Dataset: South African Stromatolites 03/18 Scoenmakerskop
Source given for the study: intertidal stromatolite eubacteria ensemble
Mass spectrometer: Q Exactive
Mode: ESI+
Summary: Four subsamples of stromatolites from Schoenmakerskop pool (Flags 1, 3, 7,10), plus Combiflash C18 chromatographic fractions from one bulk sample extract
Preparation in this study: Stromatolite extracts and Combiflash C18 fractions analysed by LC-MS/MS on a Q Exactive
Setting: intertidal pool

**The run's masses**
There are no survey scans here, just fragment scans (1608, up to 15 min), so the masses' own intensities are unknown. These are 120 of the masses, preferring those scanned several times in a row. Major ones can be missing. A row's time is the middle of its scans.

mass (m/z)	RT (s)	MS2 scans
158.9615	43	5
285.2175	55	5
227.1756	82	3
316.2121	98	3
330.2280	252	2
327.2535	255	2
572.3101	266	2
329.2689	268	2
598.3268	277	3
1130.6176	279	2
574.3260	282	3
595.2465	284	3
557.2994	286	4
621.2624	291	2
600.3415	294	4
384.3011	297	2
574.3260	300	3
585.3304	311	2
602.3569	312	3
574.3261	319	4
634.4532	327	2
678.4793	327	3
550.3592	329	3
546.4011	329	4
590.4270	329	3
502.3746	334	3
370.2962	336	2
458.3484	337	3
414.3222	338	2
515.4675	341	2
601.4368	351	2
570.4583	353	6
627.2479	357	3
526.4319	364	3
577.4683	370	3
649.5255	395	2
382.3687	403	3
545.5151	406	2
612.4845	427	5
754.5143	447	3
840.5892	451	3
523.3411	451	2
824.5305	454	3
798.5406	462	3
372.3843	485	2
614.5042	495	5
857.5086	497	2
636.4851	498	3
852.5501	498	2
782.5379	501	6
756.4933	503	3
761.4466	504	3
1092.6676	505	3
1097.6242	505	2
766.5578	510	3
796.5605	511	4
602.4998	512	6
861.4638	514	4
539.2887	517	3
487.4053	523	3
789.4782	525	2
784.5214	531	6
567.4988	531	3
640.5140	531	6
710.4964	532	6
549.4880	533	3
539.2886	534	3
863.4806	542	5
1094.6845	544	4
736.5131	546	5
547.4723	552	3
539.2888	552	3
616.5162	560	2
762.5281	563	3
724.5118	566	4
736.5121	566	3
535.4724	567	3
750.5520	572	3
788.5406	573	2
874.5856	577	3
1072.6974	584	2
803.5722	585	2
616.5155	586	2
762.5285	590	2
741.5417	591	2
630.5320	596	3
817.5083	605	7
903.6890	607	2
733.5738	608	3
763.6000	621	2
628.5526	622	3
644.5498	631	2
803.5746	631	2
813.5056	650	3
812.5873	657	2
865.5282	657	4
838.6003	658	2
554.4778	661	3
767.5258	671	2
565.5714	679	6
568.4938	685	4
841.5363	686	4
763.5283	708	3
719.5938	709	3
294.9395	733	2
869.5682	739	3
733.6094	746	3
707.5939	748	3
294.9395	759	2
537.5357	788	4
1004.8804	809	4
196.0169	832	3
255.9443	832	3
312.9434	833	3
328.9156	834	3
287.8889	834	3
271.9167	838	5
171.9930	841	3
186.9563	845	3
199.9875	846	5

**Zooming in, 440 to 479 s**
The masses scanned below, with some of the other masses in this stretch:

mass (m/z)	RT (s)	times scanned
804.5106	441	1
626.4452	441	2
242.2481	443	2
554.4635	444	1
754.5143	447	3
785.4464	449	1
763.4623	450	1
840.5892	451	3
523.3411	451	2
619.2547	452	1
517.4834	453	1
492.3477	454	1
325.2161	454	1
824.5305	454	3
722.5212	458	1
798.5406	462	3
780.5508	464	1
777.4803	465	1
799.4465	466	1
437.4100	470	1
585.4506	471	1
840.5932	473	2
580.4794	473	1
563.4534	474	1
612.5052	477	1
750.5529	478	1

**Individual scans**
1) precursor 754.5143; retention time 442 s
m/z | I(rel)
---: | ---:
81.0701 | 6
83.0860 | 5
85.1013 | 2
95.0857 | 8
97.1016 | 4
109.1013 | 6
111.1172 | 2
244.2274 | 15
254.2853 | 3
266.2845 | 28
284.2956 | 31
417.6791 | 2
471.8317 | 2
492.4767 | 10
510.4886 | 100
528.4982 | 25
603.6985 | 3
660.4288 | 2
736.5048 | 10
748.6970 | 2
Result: Ion formula probably C41H72NO11+. A better scan would help confirm this. (p = 0.75).
Assigned peaks:
  528.4982 C32H66NO4+
  510.4886 C32H64NO3+
  492.4767 C32H62NO2+
  284.2956 C18H38NO+
  266.2845 C18H36N+
  244.2274 C14H30NO2+
  109.1013 C8H13+
  95.0857 C7H11+
  83.0860 C6H11+
  81.0701 C6H9+

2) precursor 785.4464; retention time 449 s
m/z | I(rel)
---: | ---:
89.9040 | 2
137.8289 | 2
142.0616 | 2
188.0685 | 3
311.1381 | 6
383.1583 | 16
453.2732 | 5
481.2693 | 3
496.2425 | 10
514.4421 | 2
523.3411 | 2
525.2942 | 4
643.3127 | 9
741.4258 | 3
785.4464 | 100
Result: C43H62N4NaO8+; most likely C43H62N4O8 as [M+Na]+. No structure assigned. Another ion of the same compound would help confirm this. (p = 0.78).
Assigned peaks:
  785.4464 C43H62N4NaO8+ (precursor)
  643.3127 C34H44N4NaO7+
  514.4421 C37H56N+
  496.2425 C25H35N3NaO6+
  188.0685 C9H11NNaO2+
  142.0616 C5H8N3O2+

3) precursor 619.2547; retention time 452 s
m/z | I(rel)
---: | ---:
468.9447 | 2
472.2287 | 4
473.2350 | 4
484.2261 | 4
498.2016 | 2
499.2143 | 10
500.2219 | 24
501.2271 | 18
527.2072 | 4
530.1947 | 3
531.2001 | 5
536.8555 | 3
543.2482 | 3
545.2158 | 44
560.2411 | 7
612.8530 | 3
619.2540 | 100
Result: C36H35N4O6+; most likely C36H34N4O6 as [M+H]+. No structure assigned.

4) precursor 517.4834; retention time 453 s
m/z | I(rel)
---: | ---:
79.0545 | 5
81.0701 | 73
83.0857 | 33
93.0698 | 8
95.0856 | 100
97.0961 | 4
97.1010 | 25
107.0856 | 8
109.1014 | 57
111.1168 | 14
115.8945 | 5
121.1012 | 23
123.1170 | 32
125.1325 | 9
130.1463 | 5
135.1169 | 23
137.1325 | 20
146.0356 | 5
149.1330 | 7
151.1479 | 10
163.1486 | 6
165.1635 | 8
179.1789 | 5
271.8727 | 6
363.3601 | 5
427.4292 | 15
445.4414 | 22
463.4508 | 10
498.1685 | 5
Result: C31H65O5+; most likely C31H64O5 as [M+H]+. No structure assigned. (p = 0.97). Class: Fatty Acyls.
Assigned peaks:
  463.4508 C31H59O2+ (3 H2O lost)
  445.4414 C31H57O+
  427.4292 C31H55+
  179.1789 C13H23+
  165.1635 C12H21+
  163.1486 C12H19+
  151.1479 C11H19+
  149.1330 C11H17+
  137.1325 C10H17+
  135.1169 C10H15+
  125.1325 C9H17+
  123.1170 C9H15+
  121.1012 C9H13+
  111.1168 C8H15+
  109.1014 C8H13+
  107.0856 C8H11+
  97.1010 C7H13+
  95.0856 C7H11+
  93.0698 C7H9+
  83.0857 C6H11+
  81.0701 C6H9+
  79.0545 C6H7+

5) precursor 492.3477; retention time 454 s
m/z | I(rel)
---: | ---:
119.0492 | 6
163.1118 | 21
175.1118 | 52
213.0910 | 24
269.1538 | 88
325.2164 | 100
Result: Composition C32H46NO3+; not identified further. (p = 0.97).
Assigned peaks:
  325.2164 C22H29O2+
  269.1538 C18H21O2+
  213.0910 C14H13O2+
  175.1118 C12H15O+
  163.1118 C11H15O+
  119.0492 C8H7O+

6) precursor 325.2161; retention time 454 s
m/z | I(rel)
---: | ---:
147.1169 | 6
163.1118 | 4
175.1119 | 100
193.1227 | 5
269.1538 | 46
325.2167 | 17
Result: Composition C22H29O2+; not identified further. (p = 0.99).
Assigned peaks:
  325.2167 C22H29O2+ (precursor)
  269.1538 C18H21O2+ (C4H8 lost)
  193.1227 C12H17O2+
  175.1119 C12H15O+
  147.1169 C11H15+

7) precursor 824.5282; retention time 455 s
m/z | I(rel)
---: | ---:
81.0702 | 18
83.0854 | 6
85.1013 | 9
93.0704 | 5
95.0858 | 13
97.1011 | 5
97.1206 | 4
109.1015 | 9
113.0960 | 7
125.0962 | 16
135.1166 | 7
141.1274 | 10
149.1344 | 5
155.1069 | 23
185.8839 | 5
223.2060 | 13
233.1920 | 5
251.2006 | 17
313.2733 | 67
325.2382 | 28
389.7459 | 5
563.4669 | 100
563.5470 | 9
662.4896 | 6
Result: Fragments with one fitting formula: 155.1069 C9H15O2+, 141.1274 C9H17O+, 135.1166 C10H15+, 125.0962 C8H13O+, 109.1015 C8H13+, 97.1011 C7H13+, 95.0858 C7H11+, 85.1013 C6H13+, 83.0854 C6H11+, 81.0702 C6H9+.

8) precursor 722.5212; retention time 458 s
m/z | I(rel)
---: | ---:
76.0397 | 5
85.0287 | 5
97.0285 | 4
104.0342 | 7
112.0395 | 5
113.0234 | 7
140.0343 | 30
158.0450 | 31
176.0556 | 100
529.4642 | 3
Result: Composition C41H72NO9+; not identified further. (p = 0.98).
Assigned peaks:
  176.0556 C6H10NO5+
  158.0450 C6H8NO4+
  140.0343 C6H6NO3+
  113.0234 C5H5O3+
  112.0395 C5H6NO2+
  104.0342 C3H6NO3+
  85.0287 C4H5O2+
  76.0397 C2H6NO2+

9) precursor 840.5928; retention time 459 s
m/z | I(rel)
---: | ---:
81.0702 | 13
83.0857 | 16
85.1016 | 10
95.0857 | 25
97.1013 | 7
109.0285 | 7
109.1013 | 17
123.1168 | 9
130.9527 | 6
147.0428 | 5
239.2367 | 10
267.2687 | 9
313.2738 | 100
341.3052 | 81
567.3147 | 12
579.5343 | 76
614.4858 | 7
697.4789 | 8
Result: Lipid SQDG 34:0 (C43H82O12S, [M+NH4]+); chains and positions are not fixed. (p = 0.92).
Assigned peaks:
  579.5343 C37H71O4+
  341.3052 C21H41O3+
  313.2738 C19H37O3+
  267.2687 C18H35O+
  239.2367 C16H31O+
  123.1168 C9H15+
  109.1013 C8H13+
  109.0285 C6H5O2+
  97.1013 C7H13+
  95.0857 C7H11+
  85.1016 C6H13+
  83.0857 C6H11+
  81.0702 C6H9+

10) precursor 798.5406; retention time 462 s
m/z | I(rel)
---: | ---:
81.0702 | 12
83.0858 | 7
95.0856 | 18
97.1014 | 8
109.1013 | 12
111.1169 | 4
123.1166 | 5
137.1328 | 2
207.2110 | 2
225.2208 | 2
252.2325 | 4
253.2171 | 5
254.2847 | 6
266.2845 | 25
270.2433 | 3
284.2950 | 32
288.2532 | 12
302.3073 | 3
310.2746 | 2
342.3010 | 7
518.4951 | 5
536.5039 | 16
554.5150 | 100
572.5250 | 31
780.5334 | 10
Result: A weak lead: SHexCer 34:0;O3, C40H79NO12S, [M+H]+. (p = 0.52).
Assigned peaks:
  780.5334 C40H78NO11S+ (H2O lost)
  554.5150 C34H68NO4+
  536.5039 C34H66NO3+
  518.4951 C34H64NO2+
  342.3010 C20H40NO3+
  288.2532 C16H34NO3+
  284.2950 C18H38NO+
  266.2845 C18H36N+
  254.2847 C17H36N+
  253.2171 C16H29O2+
  252.2325 C16H30NO+
  123.1166 C9H15+
  111.1169 C8H15+
  109.1013 C8H13+
  97.1014 C7H13+
  95.0856 C7H11+
  83.0858 C6H11+
  81.0702 C6H9+

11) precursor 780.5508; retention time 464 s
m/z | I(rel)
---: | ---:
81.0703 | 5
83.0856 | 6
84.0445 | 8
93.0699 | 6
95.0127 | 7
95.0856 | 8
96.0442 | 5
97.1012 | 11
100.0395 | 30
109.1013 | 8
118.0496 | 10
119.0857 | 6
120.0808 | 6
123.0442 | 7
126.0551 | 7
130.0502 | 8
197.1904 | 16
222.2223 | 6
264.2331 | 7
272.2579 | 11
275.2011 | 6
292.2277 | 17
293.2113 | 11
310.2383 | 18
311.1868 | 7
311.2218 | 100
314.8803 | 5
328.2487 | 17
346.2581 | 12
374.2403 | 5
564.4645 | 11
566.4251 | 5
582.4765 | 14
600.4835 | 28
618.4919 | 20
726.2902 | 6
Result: A weak lead: Hex2Cer 28:0;O2, C40H77NO13, [M+H]+. (p = 0.55).
Assigned peaks:
  600.4835 C34H66NO7+
  566.4251 C29H60NO9+
  346.2581 C18H36NO5+
  328.2487 C18H34NO4+
  311.2218 C18H31O4+
  311.1868 C17H27O5+
  310.2383 C18H32NO3+
  293.2113 C18H29O3+
  292.2277 C18H30NO2+
  275.2011 C18H27O2+
  272.2579 C16H34NO2+
  264.2331 C17H30NO+
  222.2223 C15H28N+
  197.1904 C13H25O+
  130.0502 C5H8NO3+
  126.0551 C6H8NO2+
  123.0442 C7H7O2+
  120.0808 C8H10N+
  119.0857 C9H11+
  118.0496 C4H8NO3+
  109.1013 C8H13+
  100.0395 C4H6NO2+
  97.1012 C7H13+
  96.0442 C5H6NO+
  95.0856 C7H11+
  95.0127 C5H3O2+
  93.0699 C7H9+
  84.0445 C4H6NO+
  83.0856 C6H11+
  81.0703 C6H9+

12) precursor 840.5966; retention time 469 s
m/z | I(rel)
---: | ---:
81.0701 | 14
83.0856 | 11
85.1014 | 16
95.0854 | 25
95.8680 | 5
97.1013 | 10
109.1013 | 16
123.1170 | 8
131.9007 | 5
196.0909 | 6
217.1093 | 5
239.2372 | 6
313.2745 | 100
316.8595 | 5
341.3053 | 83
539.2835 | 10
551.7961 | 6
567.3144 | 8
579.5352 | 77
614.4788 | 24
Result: Fragments with one fitting formula: 123.1170 C9H15+, 109.1013 C8H13+, 97.1013 C7H13+, 95.0854 C7H11+, 85.1014 C6H13+, 83.0856 C6H11+, 81.0701 C6H9+.

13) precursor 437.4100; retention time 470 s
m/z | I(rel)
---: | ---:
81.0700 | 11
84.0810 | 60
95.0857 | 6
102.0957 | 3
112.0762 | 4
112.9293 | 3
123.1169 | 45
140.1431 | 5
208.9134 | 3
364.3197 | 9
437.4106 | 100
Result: C27H53N2O2+; most likely C27H52N2O2 as [M+H]+. No structure assigned. (p = 0.87).
Assigned peaks:
  437.4106 C27H53N2O2+ (precursor)
  140.1431 C9H18N+
  123.1169 C9H15+
  112.0762 C6H10NO+
  95.0857 C7H11+
  84.0810 C5H10N+
  81.0700 C6H9+
Chance of each structure for C27H52N2O2 [M+H]+:
  CCCCCCCCCCCCCCCCC(=O)C(=O)NC1CC(C)(C)NC(C)(C)C1 (in silico), p=13%
  CCCCCCC(O)CC=CCCCCCCCC(=O)NC1CC(C)(C)NC(C)(C)C1 (in silico), p=7%
  other, p=80%

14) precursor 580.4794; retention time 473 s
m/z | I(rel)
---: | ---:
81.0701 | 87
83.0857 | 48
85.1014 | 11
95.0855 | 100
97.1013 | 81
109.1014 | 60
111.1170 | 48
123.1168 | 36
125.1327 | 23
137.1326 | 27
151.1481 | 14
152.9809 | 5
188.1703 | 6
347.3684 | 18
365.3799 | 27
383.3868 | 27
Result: C31H66NO8+; most likely C31H62O8 as [M+NH4]+. No structure assigned. (p = 0.95).
Assigned peaks:
  151.1481 C11H19+
  137.1326 C10H17+
  125.1327 C9H17+
  123.1168 C9H15+
  111.1170 C8H15+
  109.1014 C8H13+
  97.1013 C7H13+
  95.0855 C7H11+
  85.1014 C6H13+
  83.0857 C6H11+
  81.0701 C6H9+
Chance of each structure for C31H62O8 [M+NH4]+:
  CC(O)CCCCCCCCCCCCCCCCCCCCC(O)CCOC1OC(CO)C(O)C(O)C1O (in silico), p=12%
  other, p=88%

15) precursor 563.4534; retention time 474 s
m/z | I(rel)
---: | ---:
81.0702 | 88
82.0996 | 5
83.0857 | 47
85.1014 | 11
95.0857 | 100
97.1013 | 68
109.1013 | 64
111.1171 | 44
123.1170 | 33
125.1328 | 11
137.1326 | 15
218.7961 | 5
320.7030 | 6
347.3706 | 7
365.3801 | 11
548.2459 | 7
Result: Elutes with scan 14, and together they fit one molecule, C31H62O8, as [M+NH4]+ there and [M+H]+ here. So this ion is probably C31H63O8+.
Assigned peaks:
  137.1326 C10H17+
  125.1328 C9H17+
  123.1170 C9H15+
  111.1171 C8H15+
  109.1013 C8H13+
  97.1013 C7H13+
  95.0857 C7H11+
  85.1014 C6H13+
  83.0857 C6H11+
  81.0702 C6H9+
Chance of each structure for C31H62O8 [M+H]+:
  CC(O)CCCCCCCCCCCCCCCCCCCCC(O)CCOC1OC(CO)C(O)C(O)C1O (in silico), p=12%
  other, p=88%

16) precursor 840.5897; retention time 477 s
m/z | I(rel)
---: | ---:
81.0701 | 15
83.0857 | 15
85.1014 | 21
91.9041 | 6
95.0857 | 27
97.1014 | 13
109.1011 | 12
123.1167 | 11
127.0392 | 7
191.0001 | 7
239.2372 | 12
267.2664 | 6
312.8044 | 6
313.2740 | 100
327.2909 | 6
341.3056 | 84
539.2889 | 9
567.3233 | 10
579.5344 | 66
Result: Level 3: SQDG 16:0_18:0 | C43H82O12S | [M+NH4]+. Branching and the place of the chain on the backbone are not determined.
Assigned peaks:
  579.5344 C37H71O4+
  539.2889 C25H47O10S+
  341.3056 C21H41O3+
  327.2909 C20H39O3+
  313.2740 C19H37O3+
  239.2372 C16H31O+
  127.0392 C6H7O3+
  123.1167 C9H15+
  109.1011 C8H13+
  97.1014 C7H13+
  95.0857 C7H11+
  85.1014 C6H13+
  83.0857 C6H11+
  81.0701 C6H9+

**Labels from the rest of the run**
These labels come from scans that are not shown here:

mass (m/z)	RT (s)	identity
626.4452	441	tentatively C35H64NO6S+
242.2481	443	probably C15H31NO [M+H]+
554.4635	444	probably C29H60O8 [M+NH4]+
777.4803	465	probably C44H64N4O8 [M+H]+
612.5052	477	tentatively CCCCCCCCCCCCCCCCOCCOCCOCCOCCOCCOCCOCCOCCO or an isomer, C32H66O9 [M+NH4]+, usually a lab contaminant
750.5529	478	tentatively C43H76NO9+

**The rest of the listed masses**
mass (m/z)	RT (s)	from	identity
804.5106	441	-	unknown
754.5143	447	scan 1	tentatively C41H72NO11+
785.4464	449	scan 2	probably C43H62N4O8 [M+Na]+
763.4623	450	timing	probably [M+H]+ of the molecule that gives 785.4464 (C43H62N4O8)
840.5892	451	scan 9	SQDG 34:0, C43H82O12S [M+NH4]+
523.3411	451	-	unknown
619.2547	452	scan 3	probably C36H34N4O6 [M+H]+
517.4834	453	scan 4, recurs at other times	probably C31H64O5 [M+H]+ (perhaps background, or a peak's tail)
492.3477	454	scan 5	C32H46NO3+
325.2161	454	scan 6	C22H29O2+
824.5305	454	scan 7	unknown
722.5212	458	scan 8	C41H72NO9+
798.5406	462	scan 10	tentatively SHexCer 34:0;O3, C40H79NO12S [M+H]+
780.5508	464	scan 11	tentatively Hex2Cer 28:0;O2, C40H77NO13 [M+H]+
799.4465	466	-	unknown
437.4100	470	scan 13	probably C27H52N2O2 [M+H]+
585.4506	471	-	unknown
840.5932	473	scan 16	SQDG 16:0_18:0, C43H82O12S [M+NH4]+
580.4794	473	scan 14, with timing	probably [M+NH4]+ of the molecule that gives 563.4534 (C31H62O8)
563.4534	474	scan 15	probably C31H62O8 [M+H]+

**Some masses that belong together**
- At 449 s, 2 masses probably come from one molecule, C43H62N4O8: 785.4464 [M+Na]+ and 763.4623 [M+H]+.
- At 474 s, 2 masses probably come from one molecule, C31H62O8: 563.4534 [M+H]+ and 580.4794 [M+NH4]+.